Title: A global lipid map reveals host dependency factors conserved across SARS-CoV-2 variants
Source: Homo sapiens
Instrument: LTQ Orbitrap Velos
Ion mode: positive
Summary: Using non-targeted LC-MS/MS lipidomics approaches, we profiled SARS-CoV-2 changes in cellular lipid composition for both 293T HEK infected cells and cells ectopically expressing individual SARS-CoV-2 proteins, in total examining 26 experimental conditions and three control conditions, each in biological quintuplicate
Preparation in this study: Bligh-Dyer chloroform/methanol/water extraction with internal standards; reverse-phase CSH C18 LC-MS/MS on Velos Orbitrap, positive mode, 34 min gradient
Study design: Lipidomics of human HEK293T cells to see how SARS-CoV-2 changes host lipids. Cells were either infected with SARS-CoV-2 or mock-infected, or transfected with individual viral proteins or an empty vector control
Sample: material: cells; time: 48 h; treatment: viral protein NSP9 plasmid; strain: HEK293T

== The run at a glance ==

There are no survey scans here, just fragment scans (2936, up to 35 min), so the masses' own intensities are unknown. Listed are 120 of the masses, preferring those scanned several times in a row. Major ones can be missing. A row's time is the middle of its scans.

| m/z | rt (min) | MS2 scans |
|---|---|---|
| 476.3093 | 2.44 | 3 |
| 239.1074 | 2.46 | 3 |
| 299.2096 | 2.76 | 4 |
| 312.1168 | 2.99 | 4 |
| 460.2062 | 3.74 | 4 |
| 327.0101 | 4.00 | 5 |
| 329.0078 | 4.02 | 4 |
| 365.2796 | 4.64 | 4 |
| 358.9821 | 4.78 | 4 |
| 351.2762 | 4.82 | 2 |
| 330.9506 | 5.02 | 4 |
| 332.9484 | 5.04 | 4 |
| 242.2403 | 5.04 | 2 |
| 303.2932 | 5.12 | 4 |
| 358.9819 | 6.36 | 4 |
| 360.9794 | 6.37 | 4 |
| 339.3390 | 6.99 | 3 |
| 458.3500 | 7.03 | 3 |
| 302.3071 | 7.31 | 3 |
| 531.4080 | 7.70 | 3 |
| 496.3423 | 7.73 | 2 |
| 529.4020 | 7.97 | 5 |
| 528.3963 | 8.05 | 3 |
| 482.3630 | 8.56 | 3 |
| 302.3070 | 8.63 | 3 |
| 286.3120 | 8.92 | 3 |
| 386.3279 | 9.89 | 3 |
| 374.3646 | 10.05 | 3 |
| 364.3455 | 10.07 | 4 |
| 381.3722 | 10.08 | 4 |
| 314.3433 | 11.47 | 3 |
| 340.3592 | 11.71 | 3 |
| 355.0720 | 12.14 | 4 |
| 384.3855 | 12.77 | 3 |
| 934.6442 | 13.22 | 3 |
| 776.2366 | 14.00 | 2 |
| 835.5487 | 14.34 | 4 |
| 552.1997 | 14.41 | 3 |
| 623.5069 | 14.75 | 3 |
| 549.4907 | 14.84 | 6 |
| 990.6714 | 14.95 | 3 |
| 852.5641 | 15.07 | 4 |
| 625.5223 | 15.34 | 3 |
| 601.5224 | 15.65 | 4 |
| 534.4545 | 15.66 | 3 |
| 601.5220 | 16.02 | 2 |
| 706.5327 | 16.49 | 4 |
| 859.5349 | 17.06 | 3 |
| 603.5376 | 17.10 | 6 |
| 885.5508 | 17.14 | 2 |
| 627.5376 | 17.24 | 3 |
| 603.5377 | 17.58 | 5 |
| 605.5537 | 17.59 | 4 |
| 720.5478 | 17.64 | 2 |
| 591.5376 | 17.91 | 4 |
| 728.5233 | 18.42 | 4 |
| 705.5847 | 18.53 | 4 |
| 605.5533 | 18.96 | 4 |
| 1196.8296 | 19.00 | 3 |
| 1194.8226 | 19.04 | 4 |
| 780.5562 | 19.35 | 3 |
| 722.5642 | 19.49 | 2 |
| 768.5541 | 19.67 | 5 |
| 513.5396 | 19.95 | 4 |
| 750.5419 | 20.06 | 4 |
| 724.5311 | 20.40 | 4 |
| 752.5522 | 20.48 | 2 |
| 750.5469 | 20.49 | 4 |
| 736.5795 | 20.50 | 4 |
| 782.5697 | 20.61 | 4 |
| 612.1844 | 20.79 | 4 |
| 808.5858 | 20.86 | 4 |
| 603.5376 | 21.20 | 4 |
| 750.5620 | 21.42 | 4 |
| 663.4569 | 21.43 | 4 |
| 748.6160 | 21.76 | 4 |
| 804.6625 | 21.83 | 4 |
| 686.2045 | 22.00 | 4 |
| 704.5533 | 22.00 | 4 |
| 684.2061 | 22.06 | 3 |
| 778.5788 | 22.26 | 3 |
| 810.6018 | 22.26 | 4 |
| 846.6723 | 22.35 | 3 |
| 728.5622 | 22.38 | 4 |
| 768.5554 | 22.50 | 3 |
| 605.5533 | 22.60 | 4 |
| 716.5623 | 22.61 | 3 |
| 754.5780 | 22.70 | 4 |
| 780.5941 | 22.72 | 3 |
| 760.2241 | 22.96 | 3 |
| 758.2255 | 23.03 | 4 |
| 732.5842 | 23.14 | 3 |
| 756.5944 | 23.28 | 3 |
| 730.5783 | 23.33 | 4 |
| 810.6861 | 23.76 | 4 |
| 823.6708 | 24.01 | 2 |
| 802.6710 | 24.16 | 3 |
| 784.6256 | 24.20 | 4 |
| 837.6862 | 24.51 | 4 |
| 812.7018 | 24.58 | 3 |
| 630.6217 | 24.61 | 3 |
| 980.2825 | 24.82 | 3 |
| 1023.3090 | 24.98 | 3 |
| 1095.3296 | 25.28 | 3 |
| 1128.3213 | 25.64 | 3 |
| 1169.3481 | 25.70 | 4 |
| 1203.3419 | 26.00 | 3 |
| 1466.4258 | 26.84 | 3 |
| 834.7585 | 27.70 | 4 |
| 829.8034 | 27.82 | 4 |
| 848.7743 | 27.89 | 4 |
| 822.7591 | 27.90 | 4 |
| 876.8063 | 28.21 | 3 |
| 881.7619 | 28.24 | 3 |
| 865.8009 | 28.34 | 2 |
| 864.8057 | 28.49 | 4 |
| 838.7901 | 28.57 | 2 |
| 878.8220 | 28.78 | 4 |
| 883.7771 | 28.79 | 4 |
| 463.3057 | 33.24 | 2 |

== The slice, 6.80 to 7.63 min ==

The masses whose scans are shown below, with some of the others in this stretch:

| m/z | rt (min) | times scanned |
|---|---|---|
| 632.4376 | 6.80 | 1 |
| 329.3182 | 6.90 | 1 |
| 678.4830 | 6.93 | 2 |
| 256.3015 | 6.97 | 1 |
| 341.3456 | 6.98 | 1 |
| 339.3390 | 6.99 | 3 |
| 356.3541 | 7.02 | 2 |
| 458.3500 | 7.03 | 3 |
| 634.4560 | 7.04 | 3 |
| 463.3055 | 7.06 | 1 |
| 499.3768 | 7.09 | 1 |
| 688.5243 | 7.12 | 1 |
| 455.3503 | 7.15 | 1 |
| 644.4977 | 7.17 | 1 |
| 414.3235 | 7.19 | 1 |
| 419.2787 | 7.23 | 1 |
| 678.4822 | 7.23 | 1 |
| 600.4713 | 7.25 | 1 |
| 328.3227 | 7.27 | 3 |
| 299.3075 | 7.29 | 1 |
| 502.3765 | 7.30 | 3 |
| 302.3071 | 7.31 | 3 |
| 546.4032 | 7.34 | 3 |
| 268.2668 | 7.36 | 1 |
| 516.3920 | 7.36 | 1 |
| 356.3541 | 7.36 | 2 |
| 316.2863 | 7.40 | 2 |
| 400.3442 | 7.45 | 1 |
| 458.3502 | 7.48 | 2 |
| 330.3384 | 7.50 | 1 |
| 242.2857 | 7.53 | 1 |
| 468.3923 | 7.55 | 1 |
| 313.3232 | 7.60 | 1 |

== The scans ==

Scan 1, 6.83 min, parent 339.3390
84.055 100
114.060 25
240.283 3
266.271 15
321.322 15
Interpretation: Composition C21H43N2O+; not identified further. A better scan would help confirm this. Much of the strong signal is not assigned to this ion.

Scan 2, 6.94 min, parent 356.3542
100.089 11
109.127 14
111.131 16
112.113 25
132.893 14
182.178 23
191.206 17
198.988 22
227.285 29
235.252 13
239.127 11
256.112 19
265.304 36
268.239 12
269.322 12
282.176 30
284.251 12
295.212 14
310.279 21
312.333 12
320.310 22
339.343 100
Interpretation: Best ion formula, uncertain: C22H46NO2+. Much of the strong signal is not assigned to this ion.

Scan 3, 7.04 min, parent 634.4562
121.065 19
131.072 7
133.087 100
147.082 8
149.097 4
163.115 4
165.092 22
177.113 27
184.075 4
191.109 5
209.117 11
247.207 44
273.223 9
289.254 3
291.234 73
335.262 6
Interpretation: [M+NH4]+ of C33H60O10: Nonoxynol-9, CCCCCCCCCc1ccc(OCCOCCOCCOCCOCCOCCOCCOCCOCCO)cc1, or an isomer much like it. Estimated probability 0.99.
Peak formulas, by exact mass:
  121.065: C8H9O+
  131.072: C6H11O3+
  133.087: C6H13O3+
  147.082: C10H11O+
  149.097: C10H13O+
  165.092: C10H13O2+
  177.113: C8H17O4+
  191.109: C12H15O2+
  247.207: C17H27O+
  273.223: C19H29O+
  291.234: C19H31O2+
Ranked candidates for C33H60O10 [M+NH4]+:
  Nonoxynol-9, CCCCCCCCCc1ccc(OCCOCCOCCOCCOCCOCCOCCOCCOCCO)cc1, p=0.37
  CCC(C)CC(C)(CC)c1ccc(OCCOCCOCCOCCOCCOCCOCCOCCOCCO)cc1, p=0.06
  CCC(C)CCC(CC)c1ccc(OCCOCCOCCOCCOCCOCCOCCOCCOCCO)cc1, p=0.05
  CCCCCCC(C)(C)c1ccc(OCCOCCOCCOCCOCCOCCOCCOCCOCCO)cc1, p=0.04
  something else, p=0.48

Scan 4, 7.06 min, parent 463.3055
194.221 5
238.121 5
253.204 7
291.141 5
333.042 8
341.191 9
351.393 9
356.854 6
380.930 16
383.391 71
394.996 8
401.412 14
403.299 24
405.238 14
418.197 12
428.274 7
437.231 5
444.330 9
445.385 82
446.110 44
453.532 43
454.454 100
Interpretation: Composition C25H44NaO6+; not identified further. This ion alone may not settle the call. Much of the strong signal is not assigned to this ion.

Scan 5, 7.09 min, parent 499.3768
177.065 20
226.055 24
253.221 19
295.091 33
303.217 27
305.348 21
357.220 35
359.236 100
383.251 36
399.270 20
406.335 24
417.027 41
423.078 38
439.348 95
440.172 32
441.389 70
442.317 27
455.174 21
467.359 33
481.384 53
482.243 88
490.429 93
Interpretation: Composition C27H51N2O6+; not identified further. This ion alone may not settle the call. Much of the strong signal is not assigned to this ion.

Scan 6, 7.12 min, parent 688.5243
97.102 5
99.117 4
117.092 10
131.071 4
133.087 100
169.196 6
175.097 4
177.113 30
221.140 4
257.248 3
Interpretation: Tentatively CCCCCCCCCCCCOCCOCCOCCOCCOCCOCCOCCOCCOCCOCCOCCO or a related isomer (C34H70O12, [M+NH4]+). Estimated probability 0.68. Class: Organooxygen compounds.
Peak formulas, by exact mass:
  97.102: C7H13+
  117.092: C6H13O2+
  131.071: C6H11O3+
  133.087: C6H13O3+
  169.196: C12H25+
  177.113: C8H17O4+
  221.140: C10H21O5+

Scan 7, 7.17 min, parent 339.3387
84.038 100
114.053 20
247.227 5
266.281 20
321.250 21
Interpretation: Best ion formula, uncertain: C21H43N2O+. A better scan would help confirm this. Much of the strong signal is not assigned to this ion.

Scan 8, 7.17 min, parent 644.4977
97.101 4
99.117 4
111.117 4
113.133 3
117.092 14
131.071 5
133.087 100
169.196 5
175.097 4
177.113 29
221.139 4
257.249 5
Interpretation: Tentatively CCCCCCCCCCCCOCCOCCOCCOCCOCCOCCOCCOCCOCCOCCO or a related isomer (C32H66O11, [M+NH4]+). Estimated probability 0.70. Class: Organooxygen compounds.
Peak formulas, by exact mass:
  111.117: C8H15+
  117.092: C6H13O2+
  131.071: C6H11O3+
  133.087: C6H13O3+
  169.196: C12H25+
  177.113: C8H17O4+
  221.139: C10H21O5+
  257.249: C16H33O2+

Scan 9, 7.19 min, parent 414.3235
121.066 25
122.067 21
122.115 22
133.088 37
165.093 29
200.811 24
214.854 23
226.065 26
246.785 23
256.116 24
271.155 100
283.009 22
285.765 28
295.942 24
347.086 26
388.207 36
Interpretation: Composition C23H44NO5+; not identified further.

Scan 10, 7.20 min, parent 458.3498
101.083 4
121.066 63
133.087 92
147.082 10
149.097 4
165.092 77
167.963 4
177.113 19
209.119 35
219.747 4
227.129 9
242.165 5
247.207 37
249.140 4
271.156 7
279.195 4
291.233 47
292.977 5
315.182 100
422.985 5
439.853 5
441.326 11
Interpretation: C25H48NO6+; most likely C25H44O6 as [M+NH4]+. No structure assigned. Estimated probability 0.99. Class: Benzene and substituted derivatives.
Peak formulas, by exact mass:
  121.066: C8H9O+
  147.082: C10H11O+
  149.097: C10H13O+
  165.092: C10H13O2+
  209.119: C12H17O3+
  227.129: C12H19O4+
  247.207: C17H27O+
  271.156: C14H23O5+
  315.182: C16H27O6+
Ranked candidates for C25H44O6 [M+NH4]+:
  CCCCCCC(C)(C)c1ccc(OCCOCCOCCOCCOCCO)cc1, p=0.43
  CCCCCCCCCc1ccc(OCCOCCOCCOCCOCCO)cc1, p=0.11
  CCCCCC(C)(CC)c1ccc(OCCOCCOCCOCCOCCO)cc1, p=0.04
  CCC(C)CCC(CC)c1ccc(OCCOCCOCCOCCOCCO)cc1, p=0.04
  something else, p=0.38

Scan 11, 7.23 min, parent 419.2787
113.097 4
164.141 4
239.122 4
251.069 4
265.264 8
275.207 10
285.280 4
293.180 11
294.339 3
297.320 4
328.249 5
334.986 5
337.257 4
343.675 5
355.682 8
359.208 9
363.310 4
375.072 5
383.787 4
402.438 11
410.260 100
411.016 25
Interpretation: Composition C23H40NaO5+; not identified further. This ion alone may not settle the call. Much of the strong signal is not assigned to this ion.

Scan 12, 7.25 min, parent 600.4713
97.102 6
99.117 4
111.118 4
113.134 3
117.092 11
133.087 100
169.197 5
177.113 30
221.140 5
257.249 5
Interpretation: [M+NH4]+ of C30H62O10; probably Polidocanol, CCCCCCCCCCCCOCCOCCOCCOCCOCCOCCOCCOCCOCCO or a near isomer. Estimated probability 0.76.
Peak formulas, by exact mass:
  97.102: C7H13+
  99.117: C7H15+
  111.118: C8H15+
  117.092: C6H13O2+
  133.087: C6H13O3+
  169.197: C12H25+
  177.113: C8H17O4+
  221.140: C10H21O5+
  257.249: C16H33O2+

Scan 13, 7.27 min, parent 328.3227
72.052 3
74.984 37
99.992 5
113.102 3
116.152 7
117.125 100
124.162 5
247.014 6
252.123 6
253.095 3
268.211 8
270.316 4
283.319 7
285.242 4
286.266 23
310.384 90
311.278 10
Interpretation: Best ion formula, uncertain: C20H42NO2+. Much of the strong signal is not assigned to this ion.

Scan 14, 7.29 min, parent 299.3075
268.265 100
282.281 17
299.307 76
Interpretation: C18H39N2O+; most likely C18H38N2O as [M+H]+. No structure assigned. Estimated probability 1.00.
Peak formulas, by exact mass:
  268.265: C17H34NO+ (CH5N lost)
  282.281: C18H36NO+ (NH3 lost)
  299.307: C18H39N2O+ (precursor)
Ranked candidates for C18H38N2O [M+H]+:
  N-[3-(methylamino)propyl]tetradecanamide, CCCCCCCCCCCCCC(=O)NCCCNC, p=0.44
  something else, p=0.56

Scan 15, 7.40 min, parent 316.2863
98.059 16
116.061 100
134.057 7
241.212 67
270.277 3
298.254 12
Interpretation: Composition C18H38NO3+; not identified further.

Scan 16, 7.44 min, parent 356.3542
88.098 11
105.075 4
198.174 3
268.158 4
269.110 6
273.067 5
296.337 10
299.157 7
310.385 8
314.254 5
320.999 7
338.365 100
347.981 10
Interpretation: Best ion formula, uncertain: C22H46NO2+. Much of the strong signal is not assigned to this ion.

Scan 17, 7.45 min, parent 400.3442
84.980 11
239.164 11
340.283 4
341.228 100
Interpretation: Best ion formula, uncertain: C23H46NO4+. A better scan would help confirm this. Much of the strong signal is not assigned to this ion.

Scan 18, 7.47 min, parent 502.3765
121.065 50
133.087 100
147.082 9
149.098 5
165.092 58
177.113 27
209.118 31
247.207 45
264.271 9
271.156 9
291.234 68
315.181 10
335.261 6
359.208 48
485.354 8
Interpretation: Tentatively CCCCCCCCCc1ccc(OCCOCCOCCOCCOCCOCCO)cc1 or a related isomer (C27H48O7, [M+NH4]+). Estimated probability 0.52.
Peak formulas, by exact mass:
  121.065: C8H9O+
  147.082: C10H11O+
  149.098: C10H13O+
  165.092: C10H13O2+
  209.118: C12H17O3+
  247.207: C17H27O+
  264.271: C18H34N+
  271.156: C14H23O5+
  359.208: C18H31O7+
Ranked candidates for C27H48O7 [M+NH4]+:
  CCCCCCCCCc1ccc(OCCOCCOCCOCCOCCOCCO)cc1, p=0.37
  CCCCCCC(C)(C)c1ccc(OCCOCCOCCOCCOCCOCCO)cc1, p=0.29
  CCC(C)CCC(CC)c1ccc(OCCOCCOCCOCCOCCOCCO)cc1, p=0.04
  something else, p=0.30

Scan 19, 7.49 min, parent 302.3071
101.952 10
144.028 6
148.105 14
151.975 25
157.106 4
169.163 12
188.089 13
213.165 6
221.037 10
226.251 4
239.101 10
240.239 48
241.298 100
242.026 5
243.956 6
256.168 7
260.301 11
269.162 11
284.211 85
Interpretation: Composition C18H40NO2+; not identified further. Much of the strong signal is not assigned to this ion.

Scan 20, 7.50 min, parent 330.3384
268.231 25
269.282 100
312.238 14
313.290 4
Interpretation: Composition C20H44NO2+; not identified further. A better scan would help confirm this.

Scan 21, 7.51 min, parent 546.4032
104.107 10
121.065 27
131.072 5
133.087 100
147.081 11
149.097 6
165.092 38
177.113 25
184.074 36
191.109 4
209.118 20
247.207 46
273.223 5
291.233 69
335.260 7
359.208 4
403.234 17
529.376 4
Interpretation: Candidate ion formulas, none certain: C29H56NO8+, score 0.82. If C29H56NO8+: fragment formulas: 529.376 C29H53O8+, 403.234 C20H35O8+, 359.208 C18H31O7+, 291.233 C19H31O2+, 273.223 C19H29O+, 247.207 C17H27O+, 209.118 C12H17O3+, 165.092 C10H13O2+, 149.097 C10H13O+, 147.081 C10H11O+, 131.072 C6H11O3+, 121.065 C8H9O+.

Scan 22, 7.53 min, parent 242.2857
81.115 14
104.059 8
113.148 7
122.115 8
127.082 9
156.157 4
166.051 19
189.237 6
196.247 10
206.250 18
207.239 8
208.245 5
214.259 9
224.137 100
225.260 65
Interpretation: Composition C16H36N+; not identified further. Much of the strong signal is not assigned to this ion.

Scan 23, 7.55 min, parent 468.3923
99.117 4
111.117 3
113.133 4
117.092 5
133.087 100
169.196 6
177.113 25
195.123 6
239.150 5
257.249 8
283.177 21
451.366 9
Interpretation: C24H54NO7+; most likely C24H50O7 as [M+NH4]+. No structure assigned. Estimated probability 1.00.
Peak formulas, by exact mass:
  99.117: C7H15+
  117.092: C6H13O2+
  169.196: C12H25+
  195.123: C8H19O5+
  239.150: C10H23O6+
  257.249: C16H33O2+
  283.177: C12H27O7+
  451.366: C24H51O7+ (NH3 lost)
Ranked candidates for C24H50O7 [M+NH4]+:
  Hexaethylene glycol monododecyl ether, CCCCCCCCCCCCOCCOCCOCCOCCOCCOCCO, p=0.55
  something else, p=0.45

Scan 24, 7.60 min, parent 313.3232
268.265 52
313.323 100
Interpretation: C19H41N2O+; most likely C19H40N2O as [M+H]+. No structure assigned. A better scan would help confirm this. Estimated probability 0.82.
Peak formulas, by exact mass:
  268.265: C17H34NO+ (C2H7N lost)
  313.323: C19H41N2O+ (precursor)
Ranked candidates for C19H40N2O [M+H]+:
  N-[3-(dimethylamino)propyl]tetradecanamide, CCCCCCCCCCCCCC(=O)NCCCN(C)C, p=0.35
  N-[2-(dimethylamino)ethyl]pentadecanamide, CCCCCCCCCCCCCCC(=O)NCCN(C)C, p=0.14
  N-[2-(dimethylamino)ethyl]-N-methyltetradecanamide, CCCCCCCCCCCCCC(=O)N(C)CCN(C)C, p=0.06
  N-[3-(dimethylamino)propyl]-2-hexyloctanamide, CCCCCCC(CCCCCC)C(=O)NCCCN(C)C, p=0.05
  something else, p=0.40

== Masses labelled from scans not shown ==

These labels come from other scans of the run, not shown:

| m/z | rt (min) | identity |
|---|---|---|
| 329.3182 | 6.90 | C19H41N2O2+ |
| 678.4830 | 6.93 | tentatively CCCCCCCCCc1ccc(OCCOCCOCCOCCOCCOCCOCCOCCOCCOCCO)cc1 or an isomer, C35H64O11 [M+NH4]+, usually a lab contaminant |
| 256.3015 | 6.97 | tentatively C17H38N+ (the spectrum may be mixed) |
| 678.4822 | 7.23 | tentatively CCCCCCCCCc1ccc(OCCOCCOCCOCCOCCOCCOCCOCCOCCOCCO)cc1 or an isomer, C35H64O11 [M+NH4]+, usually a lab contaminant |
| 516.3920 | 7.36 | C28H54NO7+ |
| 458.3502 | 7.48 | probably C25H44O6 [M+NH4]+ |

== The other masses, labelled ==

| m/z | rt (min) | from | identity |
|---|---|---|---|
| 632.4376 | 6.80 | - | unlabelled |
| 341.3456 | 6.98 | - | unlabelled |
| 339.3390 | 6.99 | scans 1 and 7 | probably C21H43N2O+ (the spectrum may be mixed) |
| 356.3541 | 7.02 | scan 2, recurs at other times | tentatively C22H46NO2+ (the spectrum may be mixed) (perhaps background, or a peak's tail) |
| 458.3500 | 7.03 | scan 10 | probably C25H44O6 [M+NH4]+ |
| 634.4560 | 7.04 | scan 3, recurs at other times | Nonoxynol-9 or an isomer, C33H60O10 [M+NH4]+, usually a lab contaminant (perhaps background, or a peak's tail) |
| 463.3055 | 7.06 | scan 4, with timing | probably [M+Na]+ of the molecule that gives 458.3500 (C25H44O6) |
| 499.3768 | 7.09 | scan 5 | probably C27H51N2O6+ (the spectrum may be mixed) |
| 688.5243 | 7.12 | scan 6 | tentatively CCCCCCCCCCCCOCCOCCOCCOCCOCCOCCOCCOCCOCCOCCOCCO or an isomer, C34H70O12 [M+NH4]+, usually a lab contaminant |
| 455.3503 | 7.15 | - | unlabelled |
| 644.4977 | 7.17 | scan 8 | tentatively CCCCCCCCCCCCOCCOCCOCCOCCOCCOCCOCCOCCOCCOCCO or an isomer, C32H66O11 [M+NH4]+, usually a lab contaminant |
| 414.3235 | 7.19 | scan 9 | probably C23H44NO5+ |
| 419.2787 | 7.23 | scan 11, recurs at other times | probably C23H40NaO5+ (the spectrum may be mixed) (perhaps background, or a peak's tail) |
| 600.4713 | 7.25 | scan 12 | likely Polidocanol or an isomer, C30H62O10 [M+NH4]+, usually a lab contaminant |
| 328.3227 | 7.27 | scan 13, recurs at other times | tentatively C20H42NO2+ (the spectrum may be mixed) (perhaps background, or a peak's tail) |
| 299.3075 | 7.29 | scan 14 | probably C18H38N2O [M+H]+ |
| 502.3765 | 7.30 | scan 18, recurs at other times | tentatively CCCCCCCCCc1ccc(OCCOCCOCCOCCOCCOCCO)cc1 or an isomer, C27H48O7 [M+NH4]+, usually a lab contaminant (perhaps background, or a peak's tail) |
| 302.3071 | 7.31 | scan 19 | probably C18H40NO2+ (the spectrum may be mixed) |
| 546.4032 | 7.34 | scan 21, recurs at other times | unlabelled (perhaps background, or a peak's tail) |
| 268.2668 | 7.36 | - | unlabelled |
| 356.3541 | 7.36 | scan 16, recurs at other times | tentatively C22H46NO2+ (the spectrum may be mixed) (perhaps background, or a peak's tail) |
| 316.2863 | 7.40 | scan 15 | probably C18H38NO3+ |
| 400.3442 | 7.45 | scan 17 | tentatively C23H46NO4+ (the spectrum may be mixed) |
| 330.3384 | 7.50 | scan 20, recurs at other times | probably C20H44NO2+ (perhaps background, or a peak's tail) |
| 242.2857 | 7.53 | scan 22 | probably C16H36N+ (the spectrum may be mixed) |
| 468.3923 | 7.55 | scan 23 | probably C24H50O7 [M+NH4]+ |
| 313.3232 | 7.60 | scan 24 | probably C19H40N2O [M+H]+ |

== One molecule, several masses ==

- At 7.03 min, 2 masses probably come from one molecule, C25H44O6: 458.3500 [M+NH4]+ and 463.3055 [M+Na]+.